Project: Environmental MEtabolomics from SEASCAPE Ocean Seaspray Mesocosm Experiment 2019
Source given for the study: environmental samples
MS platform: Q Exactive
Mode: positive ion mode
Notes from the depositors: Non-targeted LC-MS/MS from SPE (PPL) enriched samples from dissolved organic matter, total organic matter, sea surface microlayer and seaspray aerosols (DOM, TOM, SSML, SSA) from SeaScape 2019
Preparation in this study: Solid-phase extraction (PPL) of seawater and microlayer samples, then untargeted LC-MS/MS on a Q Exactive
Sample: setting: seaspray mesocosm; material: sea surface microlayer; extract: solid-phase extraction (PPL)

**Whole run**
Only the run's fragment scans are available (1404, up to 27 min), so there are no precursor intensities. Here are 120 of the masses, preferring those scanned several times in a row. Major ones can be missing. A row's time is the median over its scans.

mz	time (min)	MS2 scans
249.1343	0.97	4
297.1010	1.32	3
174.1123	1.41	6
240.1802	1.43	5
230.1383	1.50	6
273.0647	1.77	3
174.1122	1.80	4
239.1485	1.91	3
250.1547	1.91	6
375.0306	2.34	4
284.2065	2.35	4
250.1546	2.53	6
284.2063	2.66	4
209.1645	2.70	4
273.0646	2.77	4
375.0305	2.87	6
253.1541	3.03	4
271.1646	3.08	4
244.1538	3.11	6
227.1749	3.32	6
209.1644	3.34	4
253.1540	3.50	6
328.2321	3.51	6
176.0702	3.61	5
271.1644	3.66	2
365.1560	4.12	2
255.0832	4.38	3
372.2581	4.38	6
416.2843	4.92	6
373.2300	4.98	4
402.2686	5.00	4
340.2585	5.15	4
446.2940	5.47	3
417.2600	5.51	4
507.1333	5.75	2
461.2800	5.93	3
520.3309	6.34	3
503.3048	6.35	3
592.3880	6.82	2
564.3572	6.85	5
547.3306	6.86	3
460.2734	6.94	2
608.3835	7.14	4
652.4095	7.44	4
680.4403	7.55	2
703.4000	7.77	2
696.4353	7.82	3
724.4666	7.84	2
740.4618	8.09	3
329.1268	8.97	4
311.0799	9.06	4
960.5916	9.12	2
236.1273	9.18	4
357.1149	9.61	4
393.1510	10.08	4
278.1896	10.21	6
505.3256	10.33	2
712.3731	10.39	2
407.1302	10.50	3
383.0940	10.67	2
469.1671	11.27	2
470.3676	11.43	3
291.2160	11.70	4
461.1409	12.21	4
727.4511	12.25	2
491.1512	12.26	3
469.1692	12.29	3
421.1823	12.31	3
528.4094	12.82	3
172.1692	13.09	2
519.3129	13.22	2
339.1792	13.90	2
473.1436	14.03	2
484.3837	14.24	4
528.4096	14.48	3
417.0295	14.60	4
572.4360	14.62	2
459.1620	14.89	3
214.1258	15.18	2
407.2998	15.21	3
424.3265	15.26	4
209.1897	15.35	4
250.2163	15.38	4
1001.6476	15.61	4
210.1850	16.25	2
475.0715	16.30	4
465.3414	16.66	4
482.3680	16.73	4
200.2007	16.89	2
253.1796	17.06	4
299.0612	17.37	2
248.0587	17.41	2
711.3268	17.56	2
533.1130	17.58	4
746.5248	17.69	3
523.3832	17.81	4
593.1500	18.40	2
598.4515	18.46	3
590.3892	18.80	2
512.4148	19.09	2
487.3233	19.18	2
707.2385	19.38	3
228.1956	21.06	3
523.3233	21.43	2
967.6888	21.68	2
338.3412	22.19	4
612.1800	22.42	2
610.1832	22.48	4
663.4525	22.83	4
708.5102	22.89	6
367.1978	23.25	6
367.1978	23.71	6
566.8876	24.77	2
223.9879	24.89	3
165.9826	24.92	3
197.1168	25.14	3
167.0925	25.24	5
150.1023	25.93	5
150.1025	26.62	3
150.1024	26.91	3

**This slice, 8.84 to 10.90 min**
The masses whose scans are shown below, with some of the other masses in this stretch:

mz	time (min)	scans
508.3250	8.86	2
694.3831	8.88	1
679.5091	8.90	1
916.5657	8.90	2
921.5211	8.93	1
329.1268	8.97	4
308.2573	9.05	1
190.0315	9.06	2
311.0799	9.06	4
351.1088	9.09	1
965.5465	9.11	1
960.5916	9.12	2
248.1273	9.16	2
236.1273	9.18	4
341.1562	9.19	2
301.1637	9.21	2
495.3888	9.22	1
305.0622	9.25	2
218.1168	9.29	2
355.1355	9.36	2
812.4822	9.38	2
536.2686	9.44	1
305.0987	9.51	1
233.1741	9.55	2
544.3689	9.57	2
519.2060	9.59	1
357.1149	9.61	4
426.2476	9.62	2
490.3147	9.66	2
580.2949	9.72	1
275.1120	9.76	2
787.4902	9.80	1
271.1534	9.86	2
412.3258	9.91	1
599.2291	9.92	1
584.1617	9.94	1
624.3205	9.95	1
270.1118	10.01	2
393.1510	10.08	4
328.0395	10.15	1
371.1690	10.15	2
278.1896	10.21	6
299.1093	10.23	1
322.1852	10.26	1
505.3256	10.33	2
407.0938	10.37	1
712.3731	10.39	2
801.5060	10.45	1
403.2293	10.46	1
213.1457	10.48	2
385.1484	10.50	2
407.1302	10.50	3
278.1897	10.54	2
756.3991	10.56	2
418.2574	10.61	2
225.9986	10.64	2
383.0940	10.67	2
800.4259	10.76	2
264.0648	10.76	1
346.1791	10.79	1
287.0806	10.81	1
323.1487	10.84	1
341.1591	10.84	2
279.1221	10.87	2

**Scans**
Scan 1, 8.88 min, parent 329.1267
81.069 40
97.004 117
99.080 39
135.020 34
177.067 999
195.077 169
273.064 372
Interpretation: Precursor loses C4H8 to 273.064. Ranked ion formulas (unconfirmed): C12H27O6P2+ 0.25; C17H23NaO3P+ 0.09.

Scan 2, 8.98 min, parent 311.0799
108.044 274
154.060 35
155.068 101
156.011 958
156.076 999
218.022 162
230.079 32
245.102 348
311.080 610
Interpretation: Putatively Sulfadimethoxine (C12H14N4O4S, [M+H]+): COc1cc(NS(=O)(=O)c2ccc(N)cc2)nc(OC)n1. Class: Benzenoids > Benzene and substituted derivatives.
Peak assignments: 108.044: C6H6NO+ | 154.060: C6H8N3O2+ | 155.068: C6H9N3O2+• | 156.011: C6H6NO2S+ | 156.076: C6H10N3O2+ | 218.022: C6H8N3O4S+ (loss of C6H7N) | 245.102: C12H13N4O2+ (loss of H2O2S) | 311.080: C12H15N4O4S+ precursor

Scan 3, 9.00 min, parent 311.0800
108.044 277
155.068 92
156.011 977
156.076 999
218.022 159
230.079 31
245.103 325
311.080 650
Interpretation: [M+H]+, C12H14N4O4S, O(C)c1cc(NS(=O)(=O)c2ccc(N)cc2)nc(OC)n1, Sulfadimethoxine [level 2] The spectrum does not separate it from Sulfadoxine (COc1ncnc(NS(=O)(=O)c2ccc(N)cc2)c1OC). Compound class: Benzene and substituted derivatives.
Peak assignments: 108.044: C6H6NO+ | 156.011: C6H6NO2S+ | 156.076: C6H10N3O2+ | 218.022: C6H8N3O4S+ (loss of C6H7N) | 245.103: C12H13N4O2+ (loss of H2O2S) | 311.080: C12H15N4O4S+ precursor

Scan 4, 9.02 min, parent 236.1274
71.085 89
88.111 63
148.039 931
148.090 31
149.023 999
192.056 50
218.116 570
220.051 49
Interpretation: C13H18NO3+; most likely C13H17NO3 as [M+H]+. No structure assigned. (p = 0.98). Likely class: Benzene and substituted derivatives.
Structure candidates for C13H17NO3 [M+H]+, most likely first: 2-(2-methylbutylcarbamoyl)benzoic acid, CCC(C)CNC(=O)c1ccccc1C(=O)O (0.20) | 2-(3-methylbutylcarbamoyl)benzoic acid, CC(C)CCNC(=O)c1ccccc1C(=O)O (0.05) | something else (0.75)
Peak assignments: 71.085: C5H11+ | 88.111: C5H14N+ | 148.039: C8H6NO2+ (loss of C5H12O) | 149.023: C8H5O3+ (loss of C5H13N) | 218.116: C13H16NO2+ (loss of H2O)

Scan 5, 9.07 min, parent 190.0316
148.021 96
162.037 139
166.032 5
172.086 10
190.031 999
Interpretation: Composition C10H8NOS+; not identified further. (p = 0.99).
Structure candidates for C10H9NO2S [M+H-H2O]+, most likely first: 3-(1,3-benzothiazol-2-yl)propanoic acid, O=C(O)CCc1nc2ccccc2s1 (0.30) | something else (0.70)
Peak assignments: 148.021: C8H6NS+ (loss of C2H2O) | 162.037: C9H8NS+ (loss of CO) | 190.031: C10H8NOS+ precursor

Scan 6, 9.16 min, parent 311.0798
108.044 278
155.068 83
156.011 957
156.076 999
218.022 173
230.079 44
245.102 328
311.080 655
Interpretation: Neutral formula C12H14N4O4S ([M+H]+); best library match Sulfadimethoxine, SMILES COc1cc(NS(=O)(=O)c2ccc(N)cc2)nc(OC)n1. Regioisomers cannot be ruled out by MS2. Belongs to Benzene and substituted derivatives.
Peak assignments: 108.044: C6H6NO+ | 156.011: C6H6NO2S+ | 156.076: C6H10N3O2+ | 218.022: C6H8N3O4S+ (loss of C6H7N) | 245.102: C12H13N4O2+ (loss of H2O2S) | 311.080: C12H15N4O4S+ precursor

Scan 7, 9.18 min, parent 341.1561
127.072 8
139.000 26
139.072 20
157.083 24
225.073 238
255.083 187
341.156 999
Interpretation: C15H26NaO7+; most likely C15H26O7 as [M+Na]+. No structure assigned. (p = 1.00). Likely class: Fatty Acyls.
Structure candidates for C15H26O7 [M+Na]+, most likely first: CCC(CO)(CO)COC(=O)C=CC(=O)OCC(C)(C)CO (in silico) (0.11) | something else (0.89)
Peak assignments: 139.000: C4H4NaO4+ | 139.072: C6H12NaO2+ | 157.083: C6H14NaO3+ | 225.073: C9H14NaO5+ | 255.083: C10H16NaO6+ (loss of C5H10O) | 341.156: C15H26NaO7+ precursor

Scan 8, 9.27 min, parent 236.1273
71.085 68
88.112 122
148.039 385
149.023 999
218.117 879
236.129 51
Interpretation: C13H18NO3+; most likely C13H17NO3 as [M+H]+. No structure assigned. (p = 1.00). Likely class: Benzene and substituted derivatives.
Structure candidates for C13H17NO3 [M+H]+, most likely first: 2-(2-methylbutylcarbamoyl)benzoic acid, CCC(C)CNC(=O)c1ccccc1C(=O)O (0.20) | 2-(3-methylbutylcarbamoyl)benzoic acid, CC(C)CCNC(=O)c1ccccc1C(=O)O (0.05) | something else (0.75)
Peak assignments: 71.085: C5H11+ | 88.112: C5H14N+ | 148.039: C8H6NO2+ (loss of C5H12O) | 149.023: C8H5O3+ (loss of C5H13N) | 218.117: C13H16NO2+ (loss of H2O) | 236.129: C13H18NO3+ precursor

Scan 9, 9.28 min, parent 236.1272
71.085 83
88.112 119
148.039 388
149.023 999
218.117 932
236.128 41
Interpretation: C13H18NO3+; most likely C13H17NO3 as [M+H]+. No structure assigned. (p = 1.00). Likely class: Benzene and substituted derivatives.
Structure candidates for C13H17NO3 [M+H]+, most likely first: 2-(2-methylbutylcarbamoyl)benzoic acid, CCC(C)CNC(=O)c1ccccc1C(=O)O (0.20) | 2-(3-methylbutylcarbamoyl)benzoic acid, CC(C)CCNC(=O)c1ccccc1C(=O)O (0.05) | something else (0.75)
Peak assignments: 71.085: C5H11+ | 88.112: C5H14N+ | 148.039: C8H6NO2+ (loss of C5H12O) | 149.023: C8H5O3+ (loss of C5H13N) | 218.117: C13H16NO2+ (loss of H2O) | 236.128: C13H18NO3+ precursor

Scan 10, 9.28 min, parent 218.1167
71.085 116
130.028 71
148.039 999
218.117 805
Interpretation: Composition C13H16NO2+; not identified further. (p = 1.00).
Structure candidates, most likely first: 2-pentylisoindole-1,3-dione, CCCCCN1C(=O)c2ccccc2C1=O as [M+H]+ (0.17) | 2-(2,2-dimethylpropyl)isoindole-1,3-dione, CC(C)(C)CN1C(=O)c2ccccc2C1=O as [M+H]+ (0.05) | 2-[(2S)-2-methylbutyl]isoindole-1,3-dione, CCC(C)CN1C(=O)c2ccccc2C1=O as [M+H]+ (0.05) | 2-(3-methylbutyl)isoindole-1,3-dione, CC(C)CCN1C(=O)c2ccccc2C1=O as [M+H]+ (0.05) | 2-(3-methylbutylcarbamoyl)benzoic acid, CC(C)CCNC(=O)c1ccccc1C(=O)O as [M+H-H2O]+ (0.03) | something else (0.65)
Peak assignments: 71.085: C5H11+ | 148.039: C8H6NO2+ (loss of C5H10) | 218.117: C13H16NO2+ precursor

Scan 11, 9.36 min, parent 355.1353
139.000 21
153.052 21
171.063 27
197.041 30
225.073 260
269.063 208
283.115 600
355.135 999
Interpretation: C15H24NaO8+; most likely C15H24O8 as [M+Na]+. No structure assigned. (p = 0.99). Likely class: Carboxylic acids and derivatives.
Peak assignments: 171.063: C6H12NaO4+ | 197.041: C7H10NaO5+ | 225.073: C9H14NaO5+ | 269.063: C10H14NaO7+ (loss of C5H10O) | 283.115: C12H20NaO6+ (loss of C3H4O2) | 355.135: C15H24NaO8+ precursor

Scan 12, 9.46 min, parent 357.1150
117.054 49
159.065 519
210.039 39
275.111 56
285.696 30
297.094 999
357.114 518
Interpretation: C14H22NaO9+; most likely C14H22O9 as [M+Na]+. No structure assigned. (p = 0.97).
Structure candidates for C14H22O9 [M+Na]+, most likely first: [2-acetyloxy-3-(2,3-diacetyloxypropoxy)propyl] acetate, CC(=O)OCC(COCC(COC(C)=O)OC(C)=O)OC(C)=O (0.43) | CC(=O)OCC(COC(C)=O)OCC(COC(C)=O)OC(C)=O (0.13) | CC(=O)OCC(COC(C)=O)OC(COC(C)=O)COC(C)=O (0.09) | something else (0.35)
Peak assignments: 117.054: C5H9O3+ | 159.065: C7H11O4+ | 275.111: C12H19O7+ (loss of C2H3NaO2) | 297.094: C12H18NaO7+ (loss of C2H4O2) | 357.114: C14H22NaO9+ precursor

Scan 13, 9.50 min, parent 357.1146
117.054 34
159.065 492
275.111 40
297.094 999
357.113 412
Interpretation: C14H22NaO9+; most likely C14H22O9 as [M+Na]+. No structure assigned. (p = 0.99).
Structure candidates for C14H22O9 [M+Na]+, most likely first: [2-acetyloxy-3-(2,3-diacetyloxypropoxy)propyl] acetate, CC(=O)OCC(COCC(COC(C)=O)OC(C)=O)OC(C)=O (0.43) | CC(=O)OCC(COC(C)=O)OCC(COC(C)=O)OC(C)=O (0.13) | CC(=O)OCC(COC(C)=O)OC(COC(C)=O)COC(C)=O (0.09) | something else (0.35)
Peak assignments: 159.065: C7H11O4+ | 275.111: C12H19O7+ (loss of C2H3NaO2) | 297.094: C12H18NaO7+ (loss of C2H4O2) | 357.113: C14H22NaO9+ precursor

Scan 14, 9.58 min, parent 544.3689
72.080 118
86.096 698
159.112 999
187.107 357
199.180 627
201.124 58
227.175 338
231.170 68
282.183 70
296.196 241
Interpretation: C26H50N5O7+; most likely C26H49N5O7 as [M+H]+. No structure assigned. (p = 0.98). Likely class: Carboxylic acids and derivatives.
Peak assignments: 72.080: C4H10N+ | 86.096: C5H12N+ | 159.112: C7H15N2O2+ | 187.107: C8H15N2O3+ | 199.180: C11H23N2O+ | 227.175: C12H23N2O2+ | 231.170: C11H23N2O3+ | 296.196: C15H26N3O3+

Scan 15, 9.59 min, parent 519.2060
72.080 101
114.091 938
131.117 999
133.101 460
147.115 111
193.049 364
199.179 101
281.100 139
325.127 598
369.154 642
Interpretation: By mass alone: 133.101 C10H13+, 131.117 C6H15N2O+, 114.091 C6H12NO+, 72.080 C4H10N+.

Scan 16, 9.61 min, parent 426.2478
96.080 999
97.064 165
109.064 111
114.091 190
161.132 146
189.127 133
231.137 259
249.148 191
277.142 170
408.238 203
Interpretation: Composition C22H36NO7+; not identified further. (p = 0.93).
Peak assignments: 96.080: C6H10N+ | 97.064: C6H9O+ | 109.064: C7H9O+ | 114.091: C6H12NO+ | 161.132: C12H17+ | 189.127: C13H17O+ | 231.137: C15H19O2+ | 249.148: C15H21O3+ | 277.142: C16H21O4+ | 408.238: C22H34NO6+ (loss of H2O)

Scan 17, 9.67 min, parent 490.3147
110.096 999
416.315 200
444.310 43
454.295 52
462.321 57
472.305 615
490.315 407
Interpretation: Composition C28H44NO6+; not identified further. (p = 1.00).
Structure candidates for C28H43NO6 [M+H]+, most likely first: Borrelidin, CC1CC(C)CC(C)C(O)C(C#N)=CC=CCC(C2CCCC2C(=O)O)OC(=O)CC(O)C(C)C1 (0.14) | something else (0.86)
Peak assignments: 110.096: C7H12N+ | 416.315: C26H42NO3+ (loss of C2H2O3) | 444.310: C27H42NO4+ (loss of CH2O2) | 454.295: C28H40NO4+ (loss of 2 H2O) | 462.321: C27H44NO5+ (loss of CO) | 472.305: C28H42NO5+ (loss of H2O) | 490.315: C28H44NO6+ precursor

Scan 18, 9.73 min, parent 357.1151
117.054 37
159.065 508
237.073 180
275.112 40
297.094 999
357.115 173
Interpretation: C14H22NaO9+; most likely C14H22O9 as [M+Na]+. No structure assigned. (p = 1.00).
Structure candidates for C14H22O9 [M+Na]+, most likely first: [2-acetyloxy-3-(2,3-diacetyloxypropoxy)propyl] acetate, CC(=O)OCC(COCC(COC(C)=O)OC(C)=O)OC(C)=O (0.43) | CC(=O)OCC(COC(C)=O)OCC(COC(C)=O)OC(C)=O (0.13) | CC(=O)OCC(COC(C)=O)OC(COC(C)=O)COC(C)=O (0.09) | something else (0.35)
Peak assignments: 159.065: C7H11O4+ | 237.073: C10H14NaO5+ | 297.094: C12H18NaO7+ (loss of C2H4O2) | 357.115: C14H22NaO9+ precursor

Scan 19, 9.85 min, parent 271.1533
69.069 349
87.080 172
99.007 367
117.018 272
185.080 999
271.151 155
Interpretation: Tentative composition C14H23O5+. (p = 0.57).
Peak assignments: 69.069: C5H9+ | 87.080: C5H11O+ | 99.007: C4H3O3+ | 117.018: C4H5O4+ | 185.080: C9H13O4+ (loss of C5H10O) | 271.151: C14H23O5+ precursor

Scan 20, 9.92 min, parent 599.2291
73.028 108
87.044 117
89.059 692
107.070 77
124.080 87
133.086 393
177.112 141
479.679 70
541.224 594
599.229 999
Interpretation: By mass alone: 133.086 C6H13O3+, 107.070 C4H11O3+, 89.059 C4H9O2+, 87.044 C4H7O2+, 73.028 C3H5O2+. Often a marker: 133.086 (polyethylene glycol unit), 89.059 (polyethylene glycol unit); isomers are possible.

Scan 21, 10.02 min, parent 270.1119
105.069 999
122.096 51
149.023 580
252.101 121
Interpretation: C16H16NO3+; most likely C16H15NO3 as [M+H]+. No structure assigned. (p = 1.00). Likely class: Benzene and substituted derivatives.
Structure candidates for C16H15NO3 [M+H]+, most likely first: N-Phenethyl-phthalamic acid, O=C(O)c1ccccc1C(=O)NCCc1ccccc1 (0.48) | something else (0.52)
Peak assignments: 105.069: C8H9+ | 122.096: C8H12N+ | 149.023: C8H5O3+ | 252.101: C16H14NO2+ (loss of H2O)

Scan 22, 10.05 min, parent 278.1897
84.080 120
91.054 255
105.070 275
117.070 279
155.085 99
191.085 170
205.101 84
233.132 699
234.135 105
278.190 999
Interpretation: [M+H]+, C20H23N, CN(C)CCC=C1c2ccccc2CCc2ccccc21, Amitriptyline [level 2] Stereochemistry is not determined. Class: Benzenoids > Dibenzocycloheptenes.
Peak assignments: 84.080: C5H10N+ | 91.054: C7H7+ benzyl/tropylium | 105.070: C8H9+ | 117.070: C9H9+ | 155.085: C12H11+ | 191.085: C15H11+ (loss of C5H13N) | 205.101: C16H13+ (loss of C4H11N) | 233.132: C18H17+ (loss of C2H7N) | 278.190: C20H24N+ precursor

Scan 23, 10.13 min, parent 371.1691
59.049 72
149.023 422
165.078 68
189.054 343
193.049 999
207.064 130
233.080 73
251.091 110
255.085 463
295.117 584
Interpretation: C18H27O8+; most likely C18H26O8 as [M+H]+. No structure assigned. (p = 0.97). Likely class: Benzene and substituted derivatives.
Peak assignments: 59.049: C3H7O+ | 149.023: C8H5O3+ | 189.054: C11H9O3+ | 193.049: C10H9O4+ | 207.064: C11H11O4+ | 251.091: C13H15O5+ | 255.085: C12H15O6+ | 295.117: C15H19O6+ (loss of C3H8O2)

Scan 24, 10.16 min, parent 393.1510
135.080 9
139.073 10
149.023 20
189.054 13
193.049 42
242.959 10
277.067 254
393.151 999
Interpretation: Appears at about the same time as scan 23, and the two masses fit one molecule, C18H26O8, as [M+H]+ there and [M+Na]+ here. So this ion is probably C18H26NaO8+.
Peak assignments: 149.023: C8H5O3+ | 189.054: C11H9O3+ | 193.049: C10H9O4+ | 277.067: C12H14NaO6+ | 393.151: C18H26NaO8+ precursor

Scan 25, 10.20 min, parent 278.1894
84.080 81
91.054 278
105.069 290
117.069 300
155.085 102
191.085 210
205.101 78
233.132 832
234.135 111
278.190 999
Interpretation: Putatively Amitriptyline (C20H23N, [M+H]+): CN(C)CCC=C1c2ccccc2CCc2ccccc21 No standard was run, so an isomer is possible. Class: Benzenoids > Dibenzocycloheptenes.
Peak assignments: 84.080: C5H10N+ | 91.054: C7H7+ benzyl/tropylium | 105.069: C8H9+ | 117.069: C9H9+ | 155.085: C12H11+ | 191.085: C15H11+ (loss of C5H13N) | 205.101: C16H13+ (loss of C4H11N) | 233.132: C18H17+ (loss of C2H7N) | 278.190: C20H24N+ precursor

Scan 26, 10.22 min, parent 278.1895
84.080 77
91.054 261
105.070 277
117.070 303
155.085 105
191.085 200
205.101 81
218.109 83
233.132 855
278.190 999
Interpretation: C20H23N, seen as [M+H]+. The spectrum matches Amitriptyline, CN(C)CCC=C1c2ccccc2CCc2ccccc21 (MSI level 2). Stereochemistry is not determined. Class: Dibenzocycloheptenes.
Peak assignments: 84.080: C5H10N+ | 91.054: C7H7+ benzyl/tropylium | 105.070: C8H9+ | 117.070: C9H9+ | 155.085: C12H11+ | 191.085: C15H11+ (loss of C5H13N) | 205.101: C16H13+ (loss of C4H11N) | 233.132: C18H17+ (loss of C2H7N) | 278.190: C20H24N+ precursor

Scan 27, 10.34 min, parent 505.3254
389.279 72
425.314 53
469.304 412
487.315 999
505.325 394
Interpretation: C28H45N2O6+; most likely C28H44N2O6 as [M+H]+. No structure assigned. (p = 0.92).
Peak assignments: 389.279: C23H37N2O3+ | 425.314: C27H41N2O2+ (loss of CH4O4) | 469.304: C28H41N2O4+ (loss of 2 H2O) | 487.315: C28H43N2O5+ (loss of H2O) | 505.325: C28H45N2O6+ precursor

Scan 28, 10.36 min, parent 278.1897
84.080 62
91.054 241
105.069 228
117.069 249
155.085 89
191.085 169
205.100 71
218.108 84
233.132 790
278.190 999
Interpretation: [M+H]+, C20H23N, CN(C)CCC=C1c2ccccc2CCc2ccccc21, Amitriptyline [level 2] A positional isomer or stereoisomer could give the same spectrum. Belongs to Dibenzocycloheptenes.
Peak assignments: 84.080: C5H10N+ | 91.054: C7H7+ benzyl/tropylium | 105.069: C8H9+ | 117.069: C9H9+ | 155.085: C12H11+ | 191.085: C15H11+ (loss of C5H13N) | 205.100: C16H13+ (loss of C4H11N) | 218.108: C17H14+• | 233.132: C18H17+ (loss of C2H7N) | 278.190: C20H24N+ precursor

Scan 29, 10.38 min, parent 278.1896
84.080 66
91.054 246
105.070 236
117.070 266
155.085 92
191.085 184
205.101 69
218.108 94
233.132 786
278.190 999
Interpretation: [M+H]+ of Amitriptyline (C20H23N); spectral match. CN(C)CCC=C1c2ccccc2CCc2ccccc21. Class: Benzenoids / Dibenzocycloheptenes.
Peak assignments: 84.080: C5H10N+ | 91.054: C7H7+ benzyl/tropylium | 105.070: C8H9+ | 117.070: C9H9+ | 155.085: C12H11+ | 191.085: C15H11+ (loss of C5H13N) | 205.101: C16H13+ (loss of C4H11N) | 218.108: C17H14+• | 233.132: C18H17+ (loss of C2H7N) | 278.190: C20H24N+ precursor

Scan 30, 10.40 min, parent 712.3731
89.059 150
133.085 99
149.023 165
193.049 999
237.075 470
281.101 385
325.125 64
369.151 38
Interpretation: C32H58NO16+; most likely C32H54O16 as [M+NH4]+. No structure assigned. (p = 0.95). Likely class: Benzene and substituted derivatives.
Structure candidates for C32H54O16 [M+NH4]+, most likely first: O=C(OCCOCCOCCOCCOCCOCCO)c1ccccc1C(=O)OCCOCCOCCOCCOCCOCCO (in silico) (0.09) | O=C(OCCOCCOCCOCCOCCOCCO)c1ccc(C(=O)OCCOCCOCCOCCOCCOCCO)cc1 (in silico) (0.03) | something else (0.88)
Peak assignments: 89.059: C4H9O2+ | 133.085: C6H13O3+ | 149.023: C8H5O3+ | 193.049: C10H9O4+ | 237.075: C12H13O5+ | 281.101: C14H17O6+

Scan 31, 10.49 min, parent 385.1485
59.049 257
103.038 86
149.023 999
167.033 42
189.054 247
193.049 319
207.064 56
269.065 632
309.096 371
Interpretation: C18H25O9+; most likely C18H24O9 as [M+H]+. No structure assigned. (p = 0.94). Likely class: Benzene and substituted derivatives.
Peak assignments: 59.049: C3H7O+ | 103.038: C4H7O3+ | 149.023: C8H5O3+ | 167.033: C8H7O4+ | 189.054: C11H9O3+ | 193.049: C10H9O4+ | 207.064: C11H11O4+ | 269.065: C12H13O7+ | 309.096: C15H17O7+ (loss of C3H8O2)

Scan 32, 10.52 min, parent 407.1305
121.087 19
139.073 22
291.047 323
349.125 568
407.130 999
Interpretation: Comes out with scan 31, and together they fit one molecule, C18H24O9, as [M+H]+ there and [M+Na]+ here. The ion is then C18H24NaO9+.
Peak assignments: 291.047: C12H12NaO7+ | 349.125: C16H22NaO7+ (loss of C2H2O2) | 407.130: C18H24NaO9+ precursor

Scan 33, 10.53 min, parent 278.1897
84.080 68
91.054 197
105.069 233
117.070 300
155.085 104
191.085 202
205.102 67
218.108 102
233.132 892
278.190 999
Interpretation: Composition C20H24N+; not identified further. (p = 1.00). Likely class: Dibenzocycloheptenes.
Peak assignments: 84.080: C5H10N+ | 91.054: C7H7+ | 105.069: C8H9+ | 117.070: C9H9+ | 155.085: C12H11+ | 191.085: C15H11+ (loss of C5H13N) | 218.108: C17H14+• | 233.132: C18H17+ (loss of C2H7N) | 278.190: C20H24N+ precursor

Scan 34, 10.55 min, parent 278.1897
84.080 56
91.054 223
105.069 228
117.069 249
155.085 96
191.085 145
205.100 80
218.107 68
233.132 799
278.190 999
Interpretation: Composition C20H24N+; not identified further. (p = 1.00). Likely class: Dibenzocycloheptenes.
Peak assignments: 84.080: C5H10N+ | 91.054: C7H7+ | 105.069: C8H9+ | 117.069: C9H9+ | 155.085: C12H11+ | 191.085: C15H11+ (loss of C5H13N) | 233.132: C18H17+ (loss of C2H7N) | 278.190: C20H24N+ precursor

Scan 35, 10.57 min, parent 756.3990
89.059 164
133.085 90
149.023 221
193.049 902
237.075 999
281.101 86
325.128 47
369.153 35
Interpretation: Tentative composition C34H62NO17+. (p = 0.70).
Peak assignments: 89.059: C4H9O2+ | 133.085: C6H13O3+ | 149.023: C8H5O3+ | 193.049: C10H9O4+ | 237.075: C12H13O5+ | 281.101: C14H17O6+ | 325.128: C16H21O7+

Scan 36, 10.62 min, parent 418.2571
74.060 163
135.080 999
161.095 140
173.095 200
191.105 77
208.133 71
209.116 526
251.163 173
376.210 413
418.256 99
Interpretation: C24H36NO5+; most likely C24H35NO5 as [M+H]+. No structure assigned. (p = 0.98). Likely class: Benzene and substituted derivatives.
Structure candidates for C24H35NO5 [M+H]+, most likely first: CC(C)OCC(O)COc1ccc(C(C)(C)c2ccc(OCC(O)CN)cc2)cc1 (in silico) (0.14) | something else (0.86)
Peak assignments: 74.060: C3H8NO+ | 135.080: C9H11O+ | 161.095: C11H13O+ | 173.095: C12H13O+ | 191.105: C12H15O2+ | 208.133: C12H18NO2+ | 209.116: C12H17O3+ | 251.163: C15H23O3+ | 376.210: C21H30NO5+ (loss of C3H6) | 418.256: C24H36NO5+ precursor

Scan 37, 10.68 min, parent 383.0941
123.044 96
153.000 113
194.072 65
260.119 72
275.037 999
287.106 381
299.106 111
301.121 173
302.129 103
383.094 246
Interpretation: Composition C21H19O5S+; not identified further. (p = 0.96). Likely class: Benzene and substituted derivatives.
Peak assignments: 123.044: C7H7O2+ | 153.000: C7H5O2S+ | 275.037: C14H11O4S+ | 287.106: C20H15O2+ (loss of CH4O3S) | 299.106: C21H15O2+ | 301.121: C21H17O2+ (loss of H2O3S) | 302.129: C21H18O2+• | 383.094: C21H19O5S+ precursor

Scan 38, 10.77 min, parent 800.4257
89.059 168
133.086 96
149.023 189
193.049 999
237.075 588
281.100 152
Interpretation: Tentative composition C36H66NO18+. (p = 0.66).
Peak assignments: 89.059: C4H9O2+ | 133.086: C6H13O3+ | 149.023: C8H5O3+ | 193.049: C10H9O4+ | 237.075: C12H13O5+ | 281.100: C14H17O6+

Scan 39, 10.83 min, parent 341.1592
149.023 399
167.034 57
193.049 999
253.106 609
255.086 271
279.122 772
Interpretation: C17H25O7+; most likely C17H24O7 as [M+H]+. No structure assigned. (p = 0.96). Likely class: Benzene and substituted derivatives.
Peak assignments: 149.023: C8H5O3+ | 167.034: C8H7O4+ | 193.049: C10H9O4+ | 253.106: C13H17O5+ (loss of C4H8O2) | 255.086: C12H15O6+ (loss of C5H10O) | 279.122: C15H19O5+ (loss of C2H6O2)

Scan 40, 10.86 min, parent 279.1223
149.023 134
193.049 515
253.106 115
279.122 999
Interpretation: Composition C15H19O5+; not identified further. (p = 0.99).
Peak assignments: 149.023: C8H5O3+ | 193.049: C10H9O4+ (loss of C5H10O) | 253.106: C13H17O5+ (loss of C2H2) | 279.122: C15H19O5+ precursor

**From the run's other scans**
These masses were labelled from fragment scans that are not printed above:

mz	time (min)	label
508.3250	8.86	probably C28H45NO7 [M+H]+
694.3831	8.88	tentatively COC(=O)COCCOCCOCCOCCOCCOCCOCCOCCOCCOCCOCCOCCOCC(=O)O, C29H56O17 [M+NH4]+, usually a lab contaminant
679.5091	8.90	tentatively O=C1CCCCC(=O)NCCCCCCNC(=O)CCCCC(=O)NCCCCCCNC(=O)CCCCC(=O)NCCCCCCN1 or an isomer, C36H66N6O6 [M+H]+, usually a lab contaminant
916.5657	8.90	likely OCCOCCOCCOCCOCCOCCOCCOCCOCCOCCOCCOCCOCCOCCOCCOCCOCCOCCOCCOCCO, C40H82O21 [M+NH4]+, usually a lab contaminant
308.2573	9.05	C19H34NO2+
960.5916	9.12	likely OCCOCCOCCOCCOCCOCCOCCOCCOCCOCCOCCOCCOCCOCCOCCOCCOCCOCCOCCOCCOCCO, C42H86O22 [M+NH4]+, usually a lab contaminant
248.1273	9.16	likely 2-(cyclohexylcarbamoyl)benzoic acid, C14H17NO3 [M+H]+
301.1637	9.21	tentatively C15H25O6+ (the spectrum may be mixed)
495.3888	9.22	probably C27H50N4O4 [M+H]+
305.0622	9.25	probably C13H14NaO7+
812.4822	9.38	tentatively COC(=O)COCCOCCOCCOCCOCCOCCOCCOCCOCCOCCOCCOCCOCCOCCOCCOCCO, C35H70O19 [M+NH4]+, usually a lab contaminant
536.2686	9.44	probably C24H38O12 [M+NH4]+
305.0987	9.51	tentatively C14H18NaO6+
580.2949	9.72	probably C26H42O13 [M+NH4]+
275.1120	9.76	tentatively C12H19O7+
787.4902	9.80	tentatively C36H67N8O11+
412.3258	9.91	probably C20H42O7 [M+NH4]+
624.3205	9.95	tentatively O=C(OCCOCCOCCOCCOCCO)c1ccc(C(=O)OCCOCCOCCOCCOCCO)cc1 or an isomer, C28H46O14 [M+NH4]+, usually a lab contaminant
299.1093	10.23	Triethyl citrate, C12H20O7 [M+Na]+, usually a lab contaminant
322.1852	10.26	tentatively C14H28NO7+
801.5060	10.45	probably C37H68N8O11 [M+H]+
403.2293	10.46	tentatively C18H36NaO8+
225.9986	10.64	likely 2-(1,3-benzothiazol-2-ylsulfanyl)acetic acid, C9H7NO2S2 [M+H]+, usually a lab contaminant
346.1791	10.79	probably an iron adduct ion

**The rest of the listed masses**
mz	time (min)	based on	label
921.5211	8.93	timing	probably [M+Na]+ of the molecule that gives 916.5657 (C40H82O21), usually a lab contaminant
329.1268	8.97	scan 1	unassigned
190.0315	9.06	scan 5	C10H8NOS+
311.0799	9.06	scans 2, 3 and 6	putatively Sulfadimethoxine, C12H14N4O4S [M+H]+, often an added standard
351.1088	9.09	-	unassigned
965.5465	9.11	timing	probably [M+Na]+ of the molecule that gives 960.5916 (C42H86O22), usually a lab contaminant
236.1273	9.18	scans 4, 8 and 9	probably C13H17NO3 [M+H]+
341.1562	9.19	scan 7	probably C15H26O7 [M+Na]+
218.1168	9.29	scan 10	C13H16NO2+
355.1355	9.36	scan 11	probably C15H24O8 [M+Na]+
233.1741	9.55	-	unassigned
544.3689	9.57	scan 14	probably C26H49N5O7 [M+H]+
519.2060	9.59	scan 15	unassigned
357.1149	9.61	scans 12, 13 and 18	probably C14H22O9 [M+Na]+
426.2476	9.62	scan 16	C22H36NO7+
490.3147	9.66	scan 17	C28H44NO6+
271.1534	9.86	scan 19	tentatively C14H23O5+
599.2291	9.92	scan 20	unassigned
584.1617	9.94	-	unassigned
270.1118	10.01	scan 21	probably C16H15NO3 [M+H]+
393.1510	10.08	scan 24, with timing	probably [M+Na]+ of the molecule that gives 371.1690 (C18H26O8)
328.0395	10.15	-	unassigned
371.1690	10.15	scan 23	probably C18H26O8 [M+H]+
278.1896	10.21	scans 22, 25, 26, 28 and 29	putatively Amitriptyline, C20H23N [M+H]+
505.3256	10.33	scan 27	probably C28H44N2O6 [M+H]+
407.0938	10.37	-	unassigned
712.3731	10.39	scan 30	probably C32H54O16 [M+NH4]+, in a PEG-type series, so probably a contaminant
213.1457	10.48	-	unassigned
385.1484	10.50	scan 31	probably C18H24O9 [M+H]+
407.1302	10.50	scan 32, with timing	probably [M+Na]+ of the molecule that gives 385.1484 (C18H24O9)
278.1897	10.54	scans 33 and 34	C20H24N+
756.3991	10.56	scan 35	tentatively C34H62NO17+, in a PEG-type series, so probably a contaminant
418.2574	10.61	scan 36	probably C24H35NO5 [M+H]+
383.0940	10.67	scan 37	C21H19O5S+
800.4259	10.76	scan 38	tentatively C36H66NO18+, in a PEG-type series, so probably a contaminant
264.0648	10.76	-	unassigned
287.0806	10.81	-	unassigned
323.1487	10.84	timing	probably [M+H-H2O]+ of the molecule that gives 341.1591 (C17H24O7)
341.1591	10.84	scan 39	probably C17H24O7 [M+H]+
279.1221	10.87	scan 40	C15H19O5+

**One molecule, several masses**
- At 8.90 min, 2 masses probably come from one molecule, likely OCCOCCOCCOCCOCCOCCOCCOCCOCCOCCOCCOCCOCCOCCOCCOCCOCCOCCOCCOCCO (C40H82O21), usually a lab contaminant: 916.5657 [M+NH4]+ and 921.5211 [M+Na]+.
- At 9.12 min, 2 masses probably come from one molecule, likely OCCOCCOCCOCCOCCOCCOCCOCCOCCOCCOCCOCCOCCOCCOCCOCCOCCOCCOCCOCCOCCO (C42H86O22), usually a lab contaminant: 960.5916 [M+NH4]+ and 965.5465 [M+Na]+.
- At 10.15 min, 2 masses probably come from one molecule, C18H26O8: 371.1690 [M+H]+ and 393.1510 [M+Na]+.
- At 10.50 min, 2 masses probably come from one molecule, C18H24O9: 385.1484 [M+H]+ and 407.1302 [M+Na]+.
- At 10.84 min, 2 masses probably come from one molecule, C17H24O7: 341.1591 [M+H]+ and 323.1487 [M+H-H2O]+.